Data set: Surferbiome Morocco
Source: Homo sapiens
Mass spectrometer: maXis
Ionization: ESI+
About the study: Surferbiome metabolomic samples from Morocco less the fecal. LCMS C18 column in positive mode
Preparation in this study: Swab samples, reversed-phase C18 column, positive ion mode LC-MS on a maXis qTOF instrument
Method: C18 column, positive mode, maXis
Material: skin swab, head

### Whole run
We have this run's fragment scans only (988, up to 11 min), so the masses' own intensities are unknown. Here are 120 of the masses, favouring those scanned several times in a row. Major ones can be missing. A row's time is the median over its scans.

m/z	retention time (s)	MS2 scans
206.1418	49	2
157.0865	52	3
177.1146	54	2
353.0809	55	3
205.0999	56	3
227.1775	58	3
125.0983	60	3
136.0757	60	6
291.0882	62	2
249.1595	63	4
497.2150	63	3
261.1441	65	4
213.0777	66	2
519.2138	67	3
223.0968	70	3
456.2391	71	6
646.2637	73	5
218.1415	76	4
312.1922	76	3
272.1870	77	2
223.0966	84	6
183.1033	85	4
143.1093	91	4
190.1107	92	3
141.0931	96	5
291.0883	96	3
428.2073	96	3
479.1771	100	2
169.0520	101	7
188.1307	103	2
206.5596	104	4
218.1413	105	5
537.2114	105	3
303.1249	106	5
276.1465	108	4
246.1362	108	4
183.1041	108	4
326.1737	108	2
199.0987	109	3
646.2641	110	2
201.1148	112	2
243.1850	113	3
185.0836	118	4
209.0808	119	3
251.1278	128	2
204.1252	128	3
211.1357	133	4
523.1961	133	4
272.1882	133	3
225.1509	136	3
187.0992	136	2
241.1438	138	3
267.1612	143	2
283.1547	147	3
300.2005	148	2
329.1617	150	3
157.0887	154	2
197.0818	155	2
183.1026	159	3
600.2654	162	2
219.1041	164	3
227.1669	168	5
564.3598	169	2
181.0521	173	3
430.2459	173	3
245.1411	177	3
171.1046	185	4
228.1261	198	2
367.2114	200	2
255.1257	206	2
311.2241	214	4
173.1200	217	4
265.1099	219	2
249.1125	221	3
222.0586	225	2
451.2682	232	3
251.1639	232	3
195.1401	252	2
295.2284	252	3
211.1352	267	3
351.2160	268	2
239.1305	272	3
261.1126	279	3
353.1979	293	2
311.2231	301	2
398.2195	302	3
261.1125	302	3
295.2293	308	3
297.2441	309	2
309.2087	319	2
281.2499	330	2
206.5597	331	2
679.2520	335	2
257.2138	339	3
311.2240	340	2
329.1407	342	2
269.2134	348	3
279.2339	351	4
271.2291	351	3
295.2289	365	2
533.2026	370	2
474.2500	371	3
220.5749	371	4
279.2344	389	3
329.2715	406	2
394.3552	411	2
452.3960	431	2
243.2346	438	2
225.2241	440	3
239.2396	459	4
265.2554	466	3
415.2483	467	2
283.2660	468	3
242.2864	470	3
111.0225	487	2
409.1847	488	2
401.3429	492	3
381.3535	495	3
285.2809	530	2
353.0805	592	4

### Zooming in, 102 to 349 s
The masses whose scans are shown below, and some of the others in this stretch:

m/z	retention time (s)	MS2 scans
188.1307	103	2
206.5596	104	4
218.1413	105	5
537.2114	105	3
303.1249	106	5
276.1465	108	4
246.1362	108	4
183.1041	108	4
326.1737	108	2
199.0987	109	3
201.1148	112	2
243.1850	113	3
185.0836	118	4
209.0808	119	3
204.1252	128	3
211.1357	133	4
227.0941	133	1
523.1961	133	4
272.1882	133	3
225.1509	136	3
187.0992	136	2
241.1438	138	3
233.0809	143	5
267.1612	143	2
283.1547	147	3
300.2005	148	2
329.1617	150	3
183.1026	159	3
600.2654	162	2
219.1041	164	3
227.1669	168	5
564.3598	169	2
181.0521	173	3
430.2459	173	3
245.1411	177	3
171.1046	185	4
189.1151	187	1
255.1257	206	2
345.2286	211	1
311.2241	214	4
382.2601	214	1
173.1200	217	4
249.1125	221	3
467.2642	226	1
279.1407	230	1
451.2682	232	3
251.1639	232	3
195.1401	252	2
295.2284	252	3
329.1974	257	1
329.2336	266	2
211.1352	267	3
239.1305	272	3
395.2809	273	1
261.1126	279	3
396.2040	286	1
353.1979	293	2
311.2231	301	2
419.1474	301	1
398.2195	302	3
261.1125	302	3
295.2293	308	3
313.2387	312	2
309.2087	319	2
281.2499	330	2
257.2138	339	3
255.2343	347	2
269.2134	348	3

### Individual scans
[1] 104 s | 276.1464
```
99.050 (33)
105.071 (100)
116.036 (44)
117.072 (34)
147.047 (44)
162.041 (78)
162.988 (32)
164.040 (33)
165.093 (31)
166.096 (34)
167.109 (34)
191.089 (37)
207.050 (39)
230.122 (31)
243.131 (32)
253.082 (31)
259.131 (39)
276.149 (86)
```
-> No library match. Formula: undetermined. By mass alone: 117.072 C9H9+, 105.071 C8H9+.

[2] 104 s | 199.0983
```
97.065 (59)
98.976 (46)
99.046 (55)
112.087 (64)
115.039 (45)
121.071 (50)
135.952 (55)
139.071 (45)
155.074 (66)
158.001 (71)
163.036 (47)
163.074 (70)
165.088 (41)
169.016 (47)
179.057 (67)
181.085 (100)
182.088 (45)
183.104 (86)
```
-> Ion formula probably C10H15O4+. A better scan would help confirm this. Much of the strong signal is not assigned to this ion.

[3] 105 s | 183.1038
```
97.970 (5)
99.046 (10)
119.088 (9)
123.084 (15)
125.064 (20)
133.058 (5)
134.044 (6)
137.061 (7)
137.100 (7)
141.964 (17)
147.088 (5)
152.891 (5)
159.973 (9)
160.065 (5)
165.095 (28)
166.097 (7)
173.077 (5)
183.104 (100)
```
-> The ion is C10H15O3+. A better scan would help confirm this.

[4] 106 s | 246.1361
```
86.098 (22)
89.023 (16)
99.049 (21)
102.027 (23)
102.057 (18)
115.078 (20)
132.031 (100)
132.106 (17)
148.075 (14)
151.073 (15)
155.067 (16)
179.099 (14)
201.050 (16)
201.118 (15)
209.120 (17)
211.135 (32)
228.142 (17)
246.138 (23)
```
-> Ion formula probably C11H20NO5+. A better scan would help confirm this.

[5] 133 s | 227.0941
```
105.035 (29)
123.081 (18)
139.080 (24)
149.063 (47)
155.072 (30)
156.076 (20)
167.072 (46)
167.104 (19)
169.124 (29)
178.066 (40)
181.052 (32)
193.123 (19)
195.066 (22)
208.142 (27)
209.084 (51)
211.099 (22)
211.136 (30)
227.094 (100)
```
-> Ion formula probably C11H15O5+. Much of the strong signal is not assigned to this ion.

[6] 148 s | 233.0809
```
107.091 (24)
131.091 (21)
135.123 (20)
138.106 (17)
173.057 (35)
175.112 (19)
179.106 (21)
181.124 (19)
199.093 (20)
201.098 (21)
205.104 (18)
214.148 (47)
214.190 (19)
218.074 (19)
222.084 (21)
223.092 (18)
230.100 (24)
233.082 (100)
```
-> Ion formula probably C13H13O4+. May be an in-source fragment. Much of the strong signal is not assigned to this ion.

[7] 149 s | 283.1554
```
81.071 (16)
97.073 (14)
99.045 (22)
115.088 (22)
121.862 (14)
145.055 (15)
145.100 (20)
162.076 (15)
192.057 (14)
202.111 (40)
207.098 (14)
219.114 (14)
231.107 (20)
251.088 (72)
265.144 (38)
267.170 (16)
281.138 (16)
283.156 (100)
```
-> Ion formula probably C15H23O5+. A better scan would help confirm this. Much of the strong signal is not assigned to this ion.

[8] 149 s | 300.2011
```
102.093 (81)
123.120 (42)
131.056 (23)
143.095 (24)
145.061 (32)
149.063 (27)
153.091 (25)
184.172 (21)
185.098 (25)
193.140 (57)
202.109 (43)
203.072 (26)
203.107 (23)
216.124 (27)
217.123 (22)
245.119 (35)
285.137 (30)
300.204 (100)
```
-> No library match. Formula: undetermined. By mass alone: 123.120 C9H15+.

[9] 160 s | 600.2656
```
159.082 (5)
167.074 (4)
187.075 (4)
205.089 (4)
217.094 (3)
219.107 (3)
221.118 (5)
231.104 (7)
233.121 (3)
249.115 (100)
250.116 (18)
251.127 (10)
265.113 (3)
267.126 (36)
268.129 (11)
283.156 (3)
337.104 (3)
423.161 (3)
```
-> Level 3: C28H38O13 | [M+NH4]+ | Lyoniresinol 9'-glucoside or isomer | COc1cc(C2c3c(cc(OC)c(O)c3OC)CC(CO)C2COC2OC(CO)C(O)C(O)C2O)cc(OC)c1O The isomer COc1cc(C2c3cc(OC)c(OC4OC(CO)C(O)C(O)C4O)c(OC)c3CC(CO)C2CO)cc(OC)c1O fits about as well.
Annotated peaks:
  159.082 C11H11O+
  187.075 C12H11O2+
  221.118 C13H17O3+
  231.104 C14H15O3+
  233.121 C14H17O3+
  249.115 C14H17O4+
  267.126 C14H19O5+

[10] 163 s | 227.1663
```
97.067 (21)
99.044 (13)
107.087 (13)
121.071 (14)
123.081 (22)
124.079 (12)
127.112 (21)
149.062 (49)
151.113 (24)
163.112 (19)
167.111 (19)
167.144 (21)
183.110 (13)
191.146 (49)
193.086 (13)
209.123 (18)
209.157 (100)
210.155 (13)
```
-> The ion is C13H23O3+.
Annotated peaks:
  97.067 C6H9O+
  99.044 C5H7O2+
  107.087 C8H11+
  123.081 C8H11O+
  127.112 C8H15O+
  151.113 C10H15O+
  163.112 C11H15O+
  167.144 C11H19O+
  191.146 C13H19O+
  209.157 C13H21O2+

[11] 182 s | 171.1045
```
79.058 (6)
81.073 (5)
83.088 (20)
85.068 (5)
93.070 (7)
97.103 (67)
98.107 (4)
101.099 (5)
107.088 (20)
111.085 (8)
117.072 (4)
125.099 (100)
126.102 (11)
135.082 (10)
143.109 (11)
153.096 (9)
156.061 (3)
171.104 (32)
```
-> The ion is C9H15O3+.
Candidates for C9H14O3 [M+H]+, with the chance of each:
  3-butyl-3-methyloxolane-2,5-dione, CCCCC1(C)CC(=O)OC1=O: 6%
  4-butyloxane-2,6-dione, CCCCC1CC(=O)OC(=O)C1: 4%
  not listed: 90%
Annotated peaks:
  83.088 C6H11+
  93.070 C7H9+
  97.103 C7H13+
  107.088 C8H11+
  117.072 C9H9+
  125.099 C8H13O+
  135.082 C9H11O+
  143.109 C8H15O2+
  171.104 precursor

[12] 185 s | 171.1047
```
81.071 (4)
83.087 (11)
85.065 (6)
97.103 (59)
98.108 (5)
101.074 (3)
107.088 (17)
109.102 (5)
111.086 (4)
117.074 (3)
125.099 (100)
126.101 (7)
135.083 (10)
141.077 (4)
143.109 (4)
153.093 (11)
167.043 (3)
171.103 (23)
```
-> The ion is C9H15O3+.
Candidates for C9H14O3 [M+H]+, with the chance of each:
  3-butyl-3-methyloxolane-2,5-dione, CCCCC1(C)CC(=O)OC1=O: 5%
  3,3,4,4-tetramethyloxane-2,6-dione, CC1(C)CC(=O)OC(=O)C1(C)C: 5%
  3-methyl-3-propyloxane-2,6-dione, CCCC1(C)CCC(=O)OC1=O: 3%
  not listed: 87%
Annotated peaks:
  81.071 C6H9+
  83.087 C6H11+
  85.065 C5H9O+
  97.103 C7H13+
  107.088 C8H11+
  109.102 C8H13+
  125.099 C8H13O+
  135.083 C9H11O+
  153.093 C9H13O2+
  171.103 precursor

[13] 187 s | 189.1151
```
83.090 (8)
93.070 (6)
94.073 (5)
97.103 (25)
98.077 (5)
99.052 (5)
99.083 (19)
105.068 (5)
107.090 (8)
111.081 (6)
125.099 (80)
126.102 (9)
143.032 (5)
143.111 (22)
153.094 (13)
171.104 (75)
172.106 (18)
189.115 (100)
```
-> Tentatively Azelaic acid, O=C(O)CCCCCCCC(=O)O (C9H16O4, [M+H]+). Class: Fatty Acyls.
Candidates for C9H16O4 [M+H]+, with the chance of each:
  Azelaic acid, O=C(O)CCCCCCCC(=O)O: 68%
  not listed: 32%
Annotated peaks:
  93.070 C7H9+
  97.103 C7H13+
  99.083 C6H11O+
  111.081 C7H11O+
  125.099 C8H13O+
  153.094 C9H13O2+
  171.104 C9H15O3+
  189.115 precursor

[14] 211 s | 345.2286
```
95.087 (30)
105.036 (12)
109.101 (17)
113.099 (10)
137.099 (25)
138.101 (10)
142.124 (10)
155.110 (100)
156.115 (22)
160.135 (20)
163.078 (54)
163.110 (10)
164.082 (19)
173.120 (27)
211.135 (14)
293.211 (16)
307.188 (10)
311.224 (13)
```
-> Ion formula probably C18H33O6+.
Annotated peaks:
  95.087 C7H11+
  105.036 C7H5O+
  109.101 C8H13+
  113.099 C7H13O+
  137.099 C9H13O+
  155.110 C9H15O2+
  163.078 C10H11O2+
  173.120 C9H17O3+
  211.135 C12H19O3+

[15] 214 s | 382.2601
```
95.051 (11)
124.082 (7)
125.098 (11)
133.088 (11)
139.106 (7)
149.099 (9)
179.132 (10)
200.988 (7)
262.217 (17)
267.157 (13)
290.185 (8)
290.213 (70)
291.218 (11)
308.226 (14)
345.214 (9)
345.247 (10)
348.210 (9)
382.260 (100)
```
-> Ion formula probably C21H36NO5+.
Candidates for C21H35NO5 [M+H]+, with the chance of each:
  2,3-dihydroxypropyl 4-(11-hydroxyundecylamino)benzoate, O=C(OCC(O)CO)c1ccc(NCCCCCCCCCCCO)cc1: 10%
  not listed: 90%
Annotated peaks:
  95.051 C6H7O+
  125.098 C8H13O+
  149.099 C10H13O+
  262.217 C17H28NO+
  290.213 C18H28NO2+
  308.226 C18H30NO3+
  382.260 precursor

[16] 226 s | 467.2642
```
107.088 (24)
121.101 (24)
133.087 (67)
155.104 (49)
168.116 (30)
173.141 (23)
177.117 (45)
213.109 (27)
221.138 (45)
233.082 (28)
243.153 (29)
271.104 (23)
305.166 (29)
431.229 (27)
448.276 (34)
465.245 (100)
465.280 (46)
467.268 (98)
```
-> Ion formula probably C23H40NaO8+. This spectrum alone may not be enough to confirm it.

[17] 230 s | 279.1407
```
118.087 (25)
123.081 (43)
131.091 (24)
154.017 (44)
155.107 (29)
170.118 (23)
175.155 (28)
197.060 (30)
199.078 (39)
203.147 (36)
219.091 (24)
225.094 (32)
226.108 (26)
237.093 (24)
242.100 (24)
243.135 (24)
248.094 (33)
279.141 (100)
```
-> The ion is C19H19O2+. Another ion of the same compound would help confirm this.

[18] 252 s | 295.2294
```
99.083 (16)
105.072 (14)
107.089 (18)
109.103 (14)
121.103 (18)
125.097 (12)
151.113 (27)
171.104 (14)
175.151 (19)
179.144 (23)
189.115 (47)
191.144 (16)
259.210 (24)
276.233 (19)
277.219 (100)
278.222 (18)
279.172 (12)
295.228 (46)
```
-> The ion is C18H31O3+.
Annotated peaks:
  105.072 C8H9+
  109.103 C8H13+
  121.103 C9H13+
  125.097 C8H13O+
  151.113 C10H15O+
  171.104 C9H15O3+
  175.151 C13H19+
  179.144 C12H19O+
  191.144 C13H19O+
  259.210 C18H27O+
  277.219 C18H29O2+
  295.228 precursor

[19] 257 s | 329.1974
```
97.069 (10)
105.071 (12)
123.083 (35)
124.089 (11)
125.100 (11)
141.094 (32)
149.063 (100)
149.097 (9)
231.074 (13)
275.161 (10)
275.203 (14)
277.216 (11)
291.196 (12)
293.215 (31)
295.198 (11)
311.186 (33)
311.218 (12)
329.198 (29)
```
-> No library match. Formula: undetermined. Mass differences fit H2O to 311.186. By mass alone: 141.094 C8H13O2+.

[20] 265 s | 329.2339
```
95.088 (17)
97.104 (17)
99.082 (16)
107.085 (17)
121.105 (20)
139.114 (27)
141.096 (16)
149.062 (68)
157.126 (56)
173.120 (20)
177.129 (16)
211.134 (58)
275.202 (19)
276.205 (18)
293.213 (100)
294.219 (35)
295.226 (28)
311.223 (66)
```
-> The ion is C18H33O5+.
Annotated peaks:
  95.088 C7H11+
  99.082 C6H11O+
  107.085 C8H11+
  139.114 C9H15O+
  149.062 C9H9O2+
  173.120 C9H17O3+
  177.129 C12H17O+
  211.134 C12H19O3+
  275.202 C18H27O2+
  293.213 C18H29O3+
  311.223 C18H31O4+

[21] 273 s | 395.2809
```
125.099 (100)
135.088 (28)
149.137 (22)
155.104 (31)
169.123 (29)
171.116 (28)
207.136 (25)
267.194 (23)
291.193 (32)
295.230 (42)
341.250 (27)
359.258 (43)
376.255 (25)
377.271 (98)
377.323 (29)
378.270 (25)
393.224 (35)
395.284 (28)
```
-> Ion formula probably C23H39O5+. Much of the strong signal is not assigned to this ion.

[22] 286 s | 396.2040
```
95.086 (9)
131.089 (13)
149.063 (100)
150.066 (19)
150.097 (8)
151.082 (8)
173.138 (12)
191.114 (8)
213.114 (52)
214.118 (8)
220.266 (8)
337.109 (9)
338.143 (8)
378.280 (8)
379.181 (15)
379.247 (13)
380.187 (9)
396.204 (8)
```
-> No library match. Formula: undetermined. Mass differences fit NH3 to 379.181.

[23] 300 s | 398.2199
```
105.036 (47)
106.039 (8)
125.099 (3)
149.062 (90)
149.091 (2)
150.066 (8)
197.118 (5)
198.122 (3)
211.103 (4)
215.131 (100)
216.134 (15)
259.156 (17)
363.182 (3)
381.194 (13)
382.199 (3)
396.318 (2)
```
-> Likely formula C20H28O7 ([M+NH4]+, ion C20H32NO7+). Class: Benzene and substituted derivatives.
Candidates for C20H28O7 [M+NH4]+, with the chance of each:
  O=C(O)CCCCCCCC(=O)OCCOCCOC(=O)c1ccccc1 (in silico): 14%
  not listed: 86%
Annotated peaks:
  105.036 C7H5O+
  149.062 C9H9O2+
  197.118 C11H17O3+
  215.131 C11H19O4+
  259.156 C13H23O5+
  381.194 C20H29O7+

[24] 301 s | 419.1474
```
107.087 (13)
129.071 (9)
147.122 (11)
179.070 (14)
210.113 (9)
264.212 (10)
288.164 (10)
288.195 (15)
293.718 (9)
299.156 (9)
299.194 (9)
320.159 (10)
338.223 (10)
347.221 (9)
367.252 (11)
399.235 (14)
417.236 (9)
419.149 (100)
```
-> Comes out with scan 23, and together they fit one molecule, C20H28O7, as [M+NH4]+ there and [M+K]+ here. So this ion is probably C20H28KO7+.

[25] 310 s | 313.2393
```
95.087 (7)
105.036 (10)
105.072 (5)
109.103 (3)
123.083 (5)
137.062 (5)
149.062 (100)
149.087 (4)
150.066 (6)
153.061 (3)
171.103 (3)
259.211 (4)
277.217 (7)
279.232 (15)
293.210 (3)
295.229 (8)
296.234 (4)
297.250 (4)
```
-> Ion formula probably C18H33O4+.
Candidates for C18H32O4 [M+H]+, with the chance of each:
  CCCCC(C)CC1(CC)C=C(CC)C(CC(=O)OC)OO1: 6%
  not listed: 94%
Annotated peaks:
  95.087 C7H11+
  105.036 C7H5O+
  105.072 C8H9+
  123.083 C8H11O+
  137.062 C8H9O2+
  149.062 C9H9O2+
  277.217 C18H29O2+
  295.229 C18H31O3+

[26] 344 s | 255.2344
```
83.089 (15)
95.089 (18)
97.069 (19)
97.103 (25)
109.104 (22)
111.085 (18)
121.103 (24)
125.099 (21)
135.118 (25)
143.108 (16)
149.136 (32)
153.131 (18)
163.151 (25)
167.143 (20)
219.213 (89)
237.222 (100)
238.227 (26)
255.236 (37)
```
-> The ion is C16H31O2+.
Annotated peaks:
  97.103 C7H13+
  109.104 C8H13+
  121.103 C9H13+
  125.099 C8H13O+
  135.118 C10H15+
  143.108 C8H15O2+
  167.143 C11H19O+
  219.213 C16H27+
  237.222 C16H29O+
  255.236 precursor

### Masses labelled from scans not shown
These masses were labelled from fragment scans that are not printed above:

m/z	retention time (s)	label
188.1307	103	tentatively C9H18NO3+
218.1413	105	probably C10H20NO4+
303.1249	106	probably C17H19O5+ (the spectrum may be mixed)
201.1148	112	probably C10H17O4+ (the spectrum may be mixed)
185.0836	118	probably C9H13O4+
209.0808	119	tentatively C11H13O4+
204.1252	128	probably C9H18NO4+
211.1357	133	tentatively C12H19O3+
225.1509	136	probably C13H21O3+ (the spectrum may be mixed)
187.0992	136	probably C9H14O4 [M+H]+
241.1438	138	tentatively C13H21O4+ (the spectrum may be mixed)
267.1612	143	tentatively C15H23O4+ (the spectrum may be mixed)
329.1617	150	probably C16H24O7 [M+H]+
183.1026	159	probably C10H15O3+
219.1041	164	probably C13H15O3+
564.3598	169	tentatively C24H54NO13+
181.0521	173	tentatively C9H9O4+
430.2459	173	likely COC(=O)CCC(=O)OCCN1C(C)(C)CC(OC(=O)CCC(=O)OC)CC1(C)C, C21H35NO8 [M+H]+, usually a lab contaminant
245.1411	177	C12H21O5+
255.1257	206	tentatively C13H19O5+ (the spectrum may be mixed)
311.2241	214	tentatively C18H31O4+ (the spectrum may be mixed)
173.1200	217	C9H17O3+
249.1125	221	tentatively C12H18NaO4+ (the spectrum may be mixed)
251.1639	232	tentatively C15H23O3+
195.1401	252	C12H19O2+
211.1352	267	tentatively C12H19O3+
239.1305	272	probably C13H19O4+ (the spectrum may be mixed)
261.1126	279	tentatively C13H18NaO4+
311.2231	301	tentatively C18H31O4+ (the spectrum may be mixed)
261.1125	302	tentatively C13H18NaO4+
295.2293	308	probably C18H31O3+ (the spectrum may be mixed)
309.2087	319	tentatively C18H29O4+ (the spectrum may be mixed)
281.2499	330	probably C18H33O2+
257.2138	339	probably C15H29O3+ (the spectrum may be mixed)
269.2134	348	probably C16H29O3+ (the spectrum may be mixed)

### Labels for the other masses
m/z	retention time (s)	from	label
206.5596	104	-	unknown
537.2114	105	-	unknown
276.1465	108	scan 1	unknown
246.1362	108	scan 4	tentatively C11H20NO5+
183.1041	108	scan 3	probably C10H15O3+
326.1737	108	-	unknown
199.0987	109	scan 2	tentatively C10H15O4+ (the spectrum may be mixed)
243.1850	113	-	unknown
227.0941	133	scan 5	tentatively C11H15O5+ (the spectrum may be mixed)
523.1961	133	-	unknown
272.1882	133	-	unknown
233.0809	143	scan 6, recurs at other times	tentatively C13H13O4+ (the spectrum may be mixed) (perhaps background, or a peak's tail)
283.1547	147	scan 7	tentatively C15H23O5+ (the spectrum may be mixed)
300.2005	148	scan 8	unknown
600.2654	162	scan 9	tentatively Lyoniresinol 9'-glucoside or an isomer, C28H38O13 [M+NH4]+
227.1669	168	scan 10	C13H23O3+
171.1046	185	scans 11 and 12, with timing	probably [M+H-H2O]+ of the molecule that gives 189.1151 (tentatively Azelaic acid)
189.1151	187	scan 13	tentatively Azelaic acid, C9H16O4 [M+H]+
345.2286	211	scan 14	tentatively C18H33O6+
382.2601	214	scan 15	tentatively C21H36NO5+
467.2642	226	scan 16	tentatively C23H40NaO8+
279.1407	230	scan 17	probably C19H19O2+
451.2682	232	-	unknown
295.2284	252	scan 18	C18H31O3+
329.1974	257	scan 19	unknown
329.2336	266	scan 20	C18H33O5+
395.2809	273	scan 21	tentatively C23H39O5+ (the spectrum may be mixed)
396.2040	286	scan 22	unknown
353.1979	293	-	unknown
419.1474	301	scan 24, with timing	probably [M+K]+ of the molecule that gives 398.2195 (C20H28O7)
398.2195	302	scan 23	probably C20H28O7 [M+NH4]+
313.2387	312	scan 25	tentatively C18H33O4+
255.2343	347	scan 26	C16H31O2+

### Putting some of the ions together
- At 187 s, 2 masses probably come from one molecule, tentatively Azelaic acid (C9H16O4): 189.1151 [M+H]+ and 171.1046 [M+H-H2O]+.
- At 302 s, 2 masses probably come from one molecule, C20H28O7: 398.2195 [M+NH4]+ and 419.1474 [M+K]+.